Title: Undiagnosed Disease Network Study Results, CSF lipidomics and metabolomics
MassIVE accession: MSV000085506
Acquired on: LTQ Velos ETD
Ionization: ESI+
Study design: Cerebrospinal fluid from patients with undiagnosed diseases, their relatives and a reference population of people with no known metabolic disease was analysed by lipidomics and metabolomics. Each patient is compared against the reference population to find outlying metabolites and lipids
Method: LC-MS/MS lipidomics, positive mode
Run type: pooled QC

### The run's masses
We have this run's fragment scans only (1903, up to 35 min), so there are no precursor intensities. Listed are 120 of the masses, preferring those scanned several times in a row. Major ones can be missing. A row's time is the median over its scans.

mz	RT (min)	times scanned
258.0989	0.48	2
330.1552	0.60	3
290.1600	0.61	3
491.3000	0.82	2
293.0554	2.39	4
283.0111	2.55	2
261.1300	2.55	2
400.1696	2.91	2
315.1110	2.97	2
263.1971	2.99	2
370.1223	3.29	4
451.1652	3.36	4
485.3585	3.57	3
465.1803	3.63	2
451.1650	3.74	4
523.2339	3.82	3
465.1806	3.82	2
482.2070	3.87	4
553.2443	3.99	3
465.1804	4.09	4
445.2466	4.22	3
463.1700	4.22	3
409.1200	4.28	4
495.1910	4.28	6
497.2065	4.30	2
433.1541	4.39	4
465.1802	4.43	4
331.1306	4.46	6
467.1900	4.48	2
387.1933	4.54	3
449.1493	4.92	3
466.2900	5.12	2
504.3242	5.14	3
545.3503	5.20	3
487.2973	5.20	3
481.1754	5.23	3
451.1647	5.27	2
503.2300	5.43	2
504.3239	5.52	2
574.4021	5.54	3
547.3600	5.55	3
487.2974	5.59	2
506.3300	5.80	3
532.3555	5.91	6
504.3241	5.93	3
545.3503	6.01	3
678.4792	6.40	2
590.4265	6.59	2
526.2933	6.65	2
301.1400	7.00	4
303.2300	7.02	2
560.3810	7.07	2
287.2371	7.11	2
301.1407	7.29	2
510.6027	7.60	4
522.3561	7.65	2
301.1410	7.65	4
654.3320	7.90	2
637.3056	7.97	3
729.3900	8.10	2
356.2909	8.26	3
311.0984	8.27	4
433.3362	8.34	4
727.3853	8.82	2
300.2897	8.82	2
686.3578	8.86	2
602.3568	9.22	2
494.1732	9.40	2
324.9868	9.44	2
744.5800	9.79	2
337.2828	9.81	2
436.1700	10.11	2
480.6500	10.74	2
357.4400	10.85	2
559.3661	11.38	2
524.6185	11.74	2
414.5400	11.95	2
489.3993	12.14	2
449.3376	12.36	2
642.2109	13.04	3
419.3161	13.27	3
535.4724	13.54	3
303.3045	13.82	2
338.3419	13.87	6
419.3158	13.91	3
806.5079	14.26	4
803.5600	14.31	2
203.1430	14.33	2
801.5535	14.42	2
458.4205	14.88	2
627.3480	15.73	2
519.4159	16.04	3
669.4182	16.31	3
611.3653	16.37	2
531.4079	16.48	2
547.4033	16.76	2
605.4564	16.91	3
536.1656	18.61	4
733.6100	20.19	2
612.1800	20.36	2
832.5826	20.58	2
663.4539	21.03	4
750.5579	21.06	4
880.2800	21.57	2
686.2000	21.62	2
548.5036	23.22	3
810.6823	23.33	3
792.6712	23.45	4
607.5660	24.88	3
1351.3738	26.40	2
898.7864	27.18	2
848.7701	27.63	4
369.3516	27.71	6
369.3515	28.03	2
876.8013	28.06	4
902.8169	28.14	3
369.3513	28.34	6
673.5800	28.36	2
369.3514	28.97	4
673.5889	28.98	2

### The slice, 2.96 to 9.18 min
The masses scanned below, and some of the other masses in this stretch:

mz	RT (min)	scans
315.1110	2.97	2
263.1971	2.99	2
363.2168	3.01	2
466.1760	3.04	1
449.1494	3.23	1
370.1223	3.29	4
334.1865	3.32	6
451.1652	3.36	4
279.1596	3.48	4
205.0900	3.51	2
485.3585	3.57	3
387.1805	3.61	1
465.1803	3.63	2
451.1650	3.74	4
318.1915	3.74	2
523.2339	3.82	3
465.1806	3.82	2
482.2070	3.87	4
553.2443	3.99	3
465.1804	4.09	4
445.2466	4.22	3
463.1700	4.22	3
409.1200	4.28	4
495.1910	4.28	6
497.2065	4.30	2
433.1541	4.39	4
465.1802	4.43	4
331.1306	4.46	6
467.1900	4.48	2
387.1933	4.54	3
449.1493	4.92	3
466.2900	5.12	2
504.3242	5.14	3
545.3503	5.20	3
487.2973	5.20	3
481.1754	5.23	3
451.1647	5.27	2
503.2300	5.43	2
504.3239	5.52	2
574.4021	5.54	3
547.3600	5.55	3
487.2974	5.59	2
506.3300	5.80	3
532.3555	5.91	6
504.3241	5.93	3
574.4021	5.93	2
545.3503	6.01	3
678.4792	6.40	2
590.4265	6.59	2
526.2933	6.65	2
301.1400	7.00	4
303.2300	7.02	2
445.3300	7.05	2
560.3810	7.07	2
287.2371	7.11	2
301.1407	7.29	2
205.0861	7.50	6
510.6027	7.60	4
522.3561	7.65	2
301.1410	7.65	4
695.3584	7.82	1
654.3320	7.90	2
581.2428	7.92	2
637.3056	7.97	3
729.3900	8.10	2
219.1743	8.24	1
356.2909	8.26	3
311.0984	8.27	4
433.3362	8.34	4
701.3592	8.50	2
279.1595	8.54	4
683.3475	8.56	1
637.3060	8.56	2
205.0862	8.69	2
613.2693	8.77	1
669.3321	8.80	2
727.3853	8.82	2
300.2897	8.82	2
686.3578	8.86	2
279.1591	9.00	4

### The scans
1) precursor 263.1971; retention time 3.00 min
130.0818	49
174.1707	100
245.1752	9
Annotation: Ion formula C12H27N2O4+; adduct and structure open. This scan alone may not settle the call.

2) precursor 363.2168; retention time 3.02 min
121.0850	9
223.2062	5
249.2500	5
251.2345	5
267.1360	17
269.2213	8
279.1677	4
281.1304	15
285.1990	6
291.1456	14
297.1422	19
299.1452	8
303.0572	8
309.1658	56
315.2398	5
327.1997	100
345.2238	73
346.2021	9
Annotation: Ion formula C21H31O5+; adduct and structure open. This scan alone may not settle the call. Some main peaks are unassigned, so the spectrum may be mixed.

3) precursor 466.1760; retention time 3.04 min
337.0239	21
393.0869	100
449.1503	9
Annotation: Formula candidates: C28H24N3O4+, score 0.71. If C28H24N3O4+: fragments: 449.1503 C28H21N2O4+, 393.0869 C24H13N2O4+. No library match.

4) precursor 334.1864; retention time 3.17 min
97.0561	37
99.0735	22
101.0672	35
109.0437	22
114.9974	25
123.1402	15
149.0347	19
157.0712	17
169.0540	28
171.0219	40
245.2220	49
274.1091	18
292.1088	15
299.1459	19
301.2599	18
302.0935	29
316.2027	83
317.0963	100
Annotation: Ion formula C15H28NO7+; adduct and structure open. This scan alone may not settle the call. Some main peaks are unassigned, so the spectrum may be mixed.

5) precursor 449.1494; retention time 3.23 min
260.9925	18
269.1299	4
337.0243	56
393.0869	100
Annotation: Mass differences fit C4H8 to 393.0869. Formula candidates: C20H25N4O6S+, score 0.65. If right, neutral C20H24N4O6S, [M+H]+. If C20H25N4O6S+: assigned ions: 393.0869 C16H17N4O6S+, 337.0243 C12H9N4O6S+, 260.9925 C6H5N4O6S+. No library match.

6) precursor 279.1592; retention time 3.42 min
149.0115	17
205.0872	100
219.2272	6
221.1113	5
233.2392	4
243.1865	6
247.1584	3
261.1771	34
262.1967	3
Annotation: Ion C16H23O4+, likely [M+H]+ of C16H22O4; structure open.

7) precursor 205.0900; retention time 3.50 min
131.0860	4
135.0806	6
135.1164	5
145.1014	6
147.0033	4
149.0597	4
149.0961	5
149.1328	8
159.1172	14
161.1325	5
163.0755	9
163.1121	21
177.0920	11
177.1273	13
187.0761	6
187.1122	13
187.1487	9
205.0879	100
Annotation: No formula scored well. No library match.

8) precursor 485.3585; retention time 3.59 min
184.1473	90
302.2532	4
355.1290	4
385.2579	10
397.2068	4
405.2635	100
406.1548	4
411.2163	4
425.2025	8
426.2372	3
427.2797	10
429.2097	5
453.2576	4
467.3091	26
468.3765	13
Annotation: Ion formula C26H49N2O6+; adduct and structure open. This scan alone may not settle the call.

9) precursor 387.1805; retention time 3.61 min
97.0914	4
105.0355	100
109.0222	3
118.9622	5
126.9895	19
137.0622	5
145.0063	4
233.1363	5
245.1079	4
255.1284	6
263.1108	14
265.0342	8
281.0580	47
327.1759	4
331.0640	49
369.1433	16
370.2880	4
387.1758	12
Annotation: Best ion formula, uncertain: C22H27O6+. This scan alone may not settle the call. Some main peaks are unassigned, so the spectrum may be mixed.

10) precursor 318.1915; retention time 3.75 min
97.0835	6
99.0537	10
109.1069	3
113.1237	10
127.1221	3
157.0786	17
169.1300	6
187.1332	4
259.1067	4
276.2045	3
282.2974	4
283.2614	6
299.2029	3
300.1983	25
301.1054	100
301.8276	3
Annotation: Best ion formula, uncertain: C15H28NO6+. This scan alone may not settle the call. Some main peaks are unassigned, so the spectrum may be mixed.

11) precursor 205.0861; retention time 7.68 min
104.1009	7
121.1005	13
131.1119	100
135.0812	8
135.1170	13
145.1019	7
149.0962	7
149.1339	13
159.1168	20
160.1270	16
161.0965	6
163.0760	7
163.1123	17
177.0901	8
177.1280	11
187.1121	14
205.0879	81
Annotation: Best ion formula, uncertain: C12H13O3+. This scan alone may not settle the call.

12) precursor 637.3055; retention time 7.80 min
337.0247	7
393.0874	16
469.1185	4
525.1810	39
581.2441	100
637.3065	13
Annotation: Best ion formula, uncertain: C33H51O8P2+. This ion alone may not settle the call.
Assigned peaks: m/z 337.0247 C11H15O8P2+ | m/z 393.0874 C15H23O8P2+ | m/z 469.1185 C21H27O8P2+ (C12H24 lost) | m/z 525.1810 C25H35O8P2+ (C8H16 lost) | m/z 581.2441 C29H43O8P2+ (C4H8 lost) | m/z 637.3065 C33H51O8P2+ (precursor)

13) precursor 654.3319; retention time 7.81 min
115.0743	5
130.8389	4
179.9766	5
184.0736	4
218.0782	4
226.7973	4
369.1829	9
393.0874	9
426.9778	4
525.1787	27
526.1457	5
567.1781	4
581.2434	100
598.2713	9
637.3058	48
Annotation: Best ion formula, uncertain: C33H54NO8P2+.
Possible structures for C33H50O8P2 [M+NH4]+ (probability): CC(C)(C)c1ccc(OP2(=O)OCC3(CO2)COP(=O)(Oc2ccc(C(C)(C)C)cc2C(C)(C)C)OC3)c(C(C)(C)C)c1: 0.33 | none of these: 0.67
Assigned peaks: m/z 184.0736 C5H15NO4P+ | m/z 369.1829 C19H30O5P+ | m/z 393.0874 C15H23O8P2+ | m/z 581.2434 C29H43O8P2+ (C4H11N lost) | m/z 598.2713 C29H46NO8P2+ (C4H8 lost) | m/z 637.3058 C33H51O8P2+ (NH3 lost)

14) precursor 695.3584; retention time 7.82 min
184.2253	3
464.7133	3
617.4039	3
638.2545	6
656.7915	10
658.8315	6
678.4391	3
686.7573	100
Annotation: Best ion formula, uncertain: C35H57N2O8P2+. This ion alone may not settle the call. Some main peaks are unassigned, so the spectrum may be mixed.

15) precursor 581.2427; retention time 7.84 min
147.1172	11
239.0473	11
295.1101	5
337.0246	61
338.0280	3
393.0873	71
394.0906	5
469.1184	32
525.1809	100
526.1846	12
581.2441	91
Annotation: Mass differences fit C4H8 to 525.1809. Fragments with one fitting formula: 147.1172 C11H15+. No formula scored well. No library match.

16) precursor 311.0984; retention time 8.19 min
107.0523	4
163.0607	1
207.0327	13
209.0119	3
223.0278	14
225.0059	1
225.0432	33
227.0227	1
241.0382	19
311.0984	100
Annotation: Likely siloxane background ion.

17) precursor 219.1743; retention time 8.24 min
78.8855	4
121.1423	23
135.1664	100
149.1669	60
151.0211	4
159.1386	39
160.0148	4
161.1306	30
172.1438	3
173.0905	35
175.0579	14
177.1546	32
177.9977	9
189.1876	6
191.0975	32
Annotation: Best ion formula, uncertain: C15H23O+. This scan alone may not settle the call.

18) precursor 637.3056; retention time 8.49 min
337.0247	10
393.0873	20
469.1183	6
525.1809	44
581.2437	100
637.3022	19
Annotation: Mass differences fit C4H8 to 581.2437. Formula candidates: C33H51O8P2+, score 0.42. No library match.

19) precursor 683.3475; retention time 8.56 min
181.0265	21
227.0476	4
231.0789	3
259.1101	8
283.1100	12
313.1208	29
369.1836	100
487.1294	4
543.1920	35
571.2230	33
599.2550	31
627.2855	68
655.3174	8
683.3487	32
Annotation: Best ion formula, uncertain: C35H57O9P2+. This ion alone may not settle the call.
Assigned peaks: m/z 181.0265 C5H10O5P+ | m/z 227.0476 C10H12O4P+ | m/z 259.1101 C12H20O4P+ | m/z 283.1100 C14H20O4P+ | m/z 313.1208 C15H22O5P+ | m/z 369.1836 C19H30O5P+ | m/z 487.1294 C21H29O9P2+ (C14H28 lost) | m/z 543.1920 C25H37O9P2+ (C10H20 lost) | m/z 571.2230 C27H41O9P2+ (C8H16 lost) | m/z 599.2550 C29H45O9P2+ (C6H12 lost) | m/z 627.2855 C31H49O9P2+ (C4H8 lost) | m/z 655.3174 C33H53O9P2+ (C2H4 lost) | m/z 683.3487 C35H57O9P2+ (precursor)

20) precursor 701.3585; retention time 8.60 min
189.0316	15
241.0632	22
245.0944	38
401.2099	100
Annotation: Best ion formula, uncertain: C35H59O10P2+.
Assigned peaks: m/z 189.0316 C7H10O4P+ | m/z 241.0632 C11H14O4P+ | m/z 245.0944 C11H18O4P+ | m/z 401.2099 C20H34O6P+

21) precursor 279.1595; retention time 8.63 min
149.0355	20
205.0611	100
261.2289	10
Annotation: Ion formula C16H23O4+; adduct and structure open. This scan alone may not settle the call. Some main peaks are unassigned, so the spectrum may be mixed.

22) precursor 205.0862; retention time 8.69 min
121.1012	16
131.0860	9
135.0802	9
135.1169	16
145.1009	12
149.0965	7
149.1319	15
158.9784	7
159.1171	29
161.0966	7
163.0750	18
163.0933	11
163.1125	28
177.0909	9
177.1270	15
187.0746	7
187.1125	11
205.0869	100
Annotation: Best ion formula, uncertain: C12H13O3+. This scan alone may not settle the call.

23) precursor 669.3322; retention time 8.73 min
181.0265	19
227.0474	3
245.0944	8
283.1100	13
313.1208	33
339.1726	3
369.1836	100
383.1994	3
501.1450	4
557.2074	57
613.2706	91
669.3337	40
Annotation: Mass differences fit C4H8 to 613.2706. Formula candidates: C34H55O9P2+, score 0.22. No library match.

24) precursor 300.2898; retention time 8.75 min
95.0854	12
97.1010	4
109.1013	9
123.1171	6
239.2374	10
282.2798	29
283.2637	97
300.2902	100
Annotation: Likely Palmitoylethanolamide, CCCCCCCCCCCCCCCC(=O)NCCO or a close isomer (C18H37NO2, [M+H]+). Likely class: Organonitrogen compounds.
Assigned peaks: m/z 95.0854 C7H11+ | m/z 109.1013 C8H13+ | m/z 123.1171 C9H15+ | m/z 239.2374 C16H31O+ (C2H7NO lost) | m/z 282.2798 C18H36NO+ (H2O lost) | m/z 283.2637 C18H35O2+ (NH3 lost) | m/z 300.2902 C18H38NO2+ (precursor)

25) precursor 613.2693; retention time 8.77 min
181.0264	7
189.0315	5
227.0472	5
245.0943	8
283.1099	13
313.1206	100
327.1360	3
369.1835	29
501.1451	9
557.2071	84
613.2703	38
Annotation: Mass differences fit C4H8 to 557.2071. Formula candidates: C30H47O9P2+, score 0.38. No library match.

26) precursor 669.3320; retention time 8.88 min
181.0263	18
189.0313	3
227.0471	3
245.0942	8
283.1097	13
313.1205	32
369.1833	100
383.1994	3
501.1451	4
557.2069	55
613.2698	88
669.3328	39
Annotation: Mass differences fit C4H8 to 613.2698. Formula candidates: C34H55O9P2+, score 0.23. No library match.

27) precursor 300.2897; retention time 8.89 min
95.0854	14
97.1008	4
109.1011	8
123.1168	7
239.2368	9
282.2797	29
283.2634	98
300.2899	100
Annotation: Likely Palmitoylethanolamide, CCCCCCCCCCCCCCCC(=O)NCCO or a close isomer (C18H37NO2, [M+H]+). Likely class: Organonitrogen compounds.
Assigned peaks: m/z 95.0854 C7H11+ | m/z 109.1011 C8H13+ | m/z 123.1168 C9H15+ | m/z 239.2368 C16H31O+ (C2H7NO lost) | m/z 282.2797 C18H36NO+ (H2O lost) | m/z 283.2634 C18H35O2+ (NH3 lost) | m/z 300.2899 C18H38NO2+ (precursor)

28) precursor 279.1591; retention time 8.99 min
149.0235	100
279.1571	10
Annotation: [M+H]+ of C16H22O4; a weak lead is Dibutyl phthalate, CCCCOC(=O)c1ccccc1C(=O)OCCCC or something close to it.
Possible structures for C16H22O4 [M+H]+ (probability): Dibutyl phthalate, CCCCOC(=O)c1ccccc1C(=O)OCCCC: 0.36 | Octyl hydrogen phthalate, CCCCCCCCOC(=O)c1ccccc1C(=O)O: 0.05 | Diisobutyl phthalate, CC(C)COC(=O)c1ccccc1C(=O)OCC(C)C: 0.05 | none of these: 0.54
Assigned peaks: m/z 149.0235 C8H5O3+ (C8H18O lost) | m/z 279.1571 C16H23O4+ (precursor)

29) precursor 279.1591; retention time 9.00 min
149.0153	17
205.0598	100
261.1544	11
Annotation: Ion formula C16H23O4+; adduct and structure open. This scan alone may not settle the call. Some main peaks are unassigned, so the spectrum may be mixed.

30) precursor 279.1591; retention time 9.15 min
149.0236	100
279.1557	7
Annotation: [M+H]+ of C16H22O4; a weak lead is Dibutyl phthalate, CCCCOC(=O)c1ccccc1C(=O)OCCCC or something close to it. Likely class: Benzene and substituted derivatives.
Assigned peaks: m/z 149.0236 C8H5O3+ (C8H18O lost)

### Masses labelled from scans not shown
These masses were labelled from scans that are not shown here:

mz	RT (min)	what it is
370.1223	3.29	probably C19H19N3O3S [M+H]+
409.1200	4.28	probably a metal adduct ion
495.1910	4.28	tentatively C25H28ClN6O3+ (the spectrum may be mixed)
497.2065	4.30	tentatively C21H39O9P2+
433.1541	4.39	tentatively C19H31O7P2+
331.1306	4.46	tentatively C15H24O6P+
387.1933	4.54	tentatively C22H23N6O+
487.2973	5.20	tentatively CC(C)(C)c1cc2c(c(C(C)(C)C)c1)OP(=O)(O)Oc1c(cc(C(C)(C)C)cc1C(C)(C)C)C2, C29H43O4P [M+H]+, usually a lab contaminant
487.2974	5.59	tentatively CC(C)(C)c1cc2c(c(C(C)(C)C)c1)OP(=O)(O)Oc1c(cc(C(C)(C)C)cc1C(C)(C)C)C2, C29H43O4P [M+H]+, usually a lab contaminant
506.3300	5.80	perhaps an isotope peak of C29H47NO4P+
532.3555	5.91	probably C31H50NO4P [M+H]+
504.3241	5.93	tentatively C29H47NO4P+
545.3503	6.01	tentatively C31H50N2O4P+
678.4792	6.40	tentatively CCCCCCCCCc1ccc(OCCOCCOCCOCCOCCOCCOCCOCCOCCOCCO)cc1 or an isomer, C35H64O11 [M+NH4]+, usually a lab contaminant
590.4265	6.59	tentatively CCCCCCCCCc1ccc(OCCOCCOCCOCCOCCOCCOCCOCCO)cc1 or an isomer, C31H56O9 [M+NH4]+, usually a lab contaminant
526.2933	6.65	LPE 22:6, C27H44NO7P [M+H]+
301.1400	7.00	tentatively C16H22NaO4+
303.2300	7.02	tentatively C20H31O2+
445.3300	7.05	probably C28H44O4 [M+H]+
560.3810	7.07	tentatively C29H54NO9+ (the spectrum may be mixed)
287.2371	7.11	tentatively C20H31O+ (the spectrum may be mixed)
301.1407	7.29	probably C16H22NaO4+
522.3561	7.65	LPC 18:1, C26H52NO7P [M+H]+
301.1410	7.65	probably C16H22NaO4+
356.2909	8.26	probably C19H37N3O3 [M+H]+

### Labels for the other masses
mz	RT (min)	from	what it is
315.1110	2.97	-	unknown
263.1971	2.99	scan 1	probably C12H27N2O4+
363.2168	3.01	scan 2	probably C21H31O5+ (the spectrum may be mixed)
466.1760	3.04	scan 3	unknown
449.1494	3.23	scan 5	unknown
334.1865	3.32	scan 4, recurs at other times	probably C15H28NO7+ (the spectrum may be mixed) (perhaps background, or a peak's tail)
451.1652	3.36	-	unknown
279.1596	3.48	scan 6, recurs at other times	probably C16H22O4 [M+H]+ (perhaps background, or a peak's tail)
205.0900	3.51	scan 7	unknown
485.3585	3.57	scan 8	probably C26H49N2O6+
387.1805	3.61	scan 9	tentatively C22H27O6+ (the spectrum may be mixed)
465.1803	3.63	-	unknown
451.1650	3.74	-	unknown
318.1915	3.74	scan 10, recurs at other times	tentatively C15H28NO6+ (the spectrum may be mixed) (perhaps background, or a peak's tail)
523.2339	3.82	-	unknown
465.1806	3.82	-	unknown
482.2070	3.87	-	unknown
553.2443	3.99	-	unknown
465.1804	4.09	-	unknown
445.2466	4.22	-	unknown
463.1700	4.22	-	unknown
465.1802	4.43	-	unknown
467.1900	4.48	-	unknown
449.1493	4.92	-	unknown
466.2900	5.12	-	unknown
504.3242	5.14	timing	probably [M+NH4]+ of the molecule that gives 487.2973 (C29H43O4P), usually a lab contaminant
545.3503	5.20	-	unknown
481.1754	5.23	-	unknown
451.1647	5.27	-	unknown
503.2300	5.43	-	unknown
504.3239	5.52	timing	probably [M+NH4]+ of the molecule that gives 487.2974 (C29H43O4P), usually a lab contaminant
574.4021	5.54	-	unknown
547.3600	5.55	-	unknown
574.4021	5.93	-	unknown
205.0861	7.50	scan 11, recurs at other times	tentatively C12H13O3+ (perhaps background, or a peak's tail)
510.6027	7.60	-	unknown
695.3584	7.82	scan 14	tentatively C35H57N2O8P2+ (the spectrum may be mixed)
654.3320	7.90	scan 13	tentatively C33H54NO8P2+
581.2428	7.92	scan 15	unknown
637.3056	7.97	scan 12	tentatively C33H51O8P2+
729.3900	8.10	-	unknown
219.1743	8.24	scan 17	tentatively C15H23O+
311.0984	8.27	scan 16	probably a siloxane background ion
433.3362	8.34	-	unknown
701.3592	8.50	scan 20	tentatively C35H59O10P2+
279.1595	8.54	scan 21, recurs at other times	probably C16H23O4+ (the spectrum may be mixed) (perhaps background, or a peak's tail)
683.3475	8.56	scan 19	tentatively C35H57O9P2+
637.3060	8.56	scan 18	unknown
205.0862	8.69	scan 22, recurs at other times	tentatively C12H13O3+ (perhaps background, or a peak's tail)
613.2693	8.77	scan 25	unknown
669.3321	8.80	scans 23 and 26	unknown
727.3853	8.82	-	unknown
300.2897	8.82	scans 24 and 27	likely Palmitoylethanolamide or an isomer, C18H37NO2 [M+H]+
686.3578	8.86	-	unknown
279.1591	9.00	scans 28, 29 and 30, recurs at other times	tentatively Dibutyl phthalate or an isomer, C16H22O4 [M+H]+, usually a lab contaminant (perhaps background, or a peak's tail)

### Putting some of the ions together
- At 5.20 min, 2 masses probably come from one molecule, tentatively CC(C)(C)c1cc2c(c(C(C)(C)C)c1)OP(=O)(O)Oc1c(cc(C(C)(C)C)cc1C(C)(C)C)C2 (C29H43O4P), usually a lab contaminant: 487.2973 [M+H]+ and 504.3242 [M+NH4]+.
- At 5.59 min, 2 masses probably come from one molecule, tentatively CC(C)(C)c1cc2c(c(C(C)(C)C)c1)OP(=O)(O)Oc1c(cc(C(C)(C)C)cc1C(C)(C)C)C2 (C29H43O4P), usually a lab contaminant: 487.2974 [M+H]+ and 504.3239 [M+NH4]+.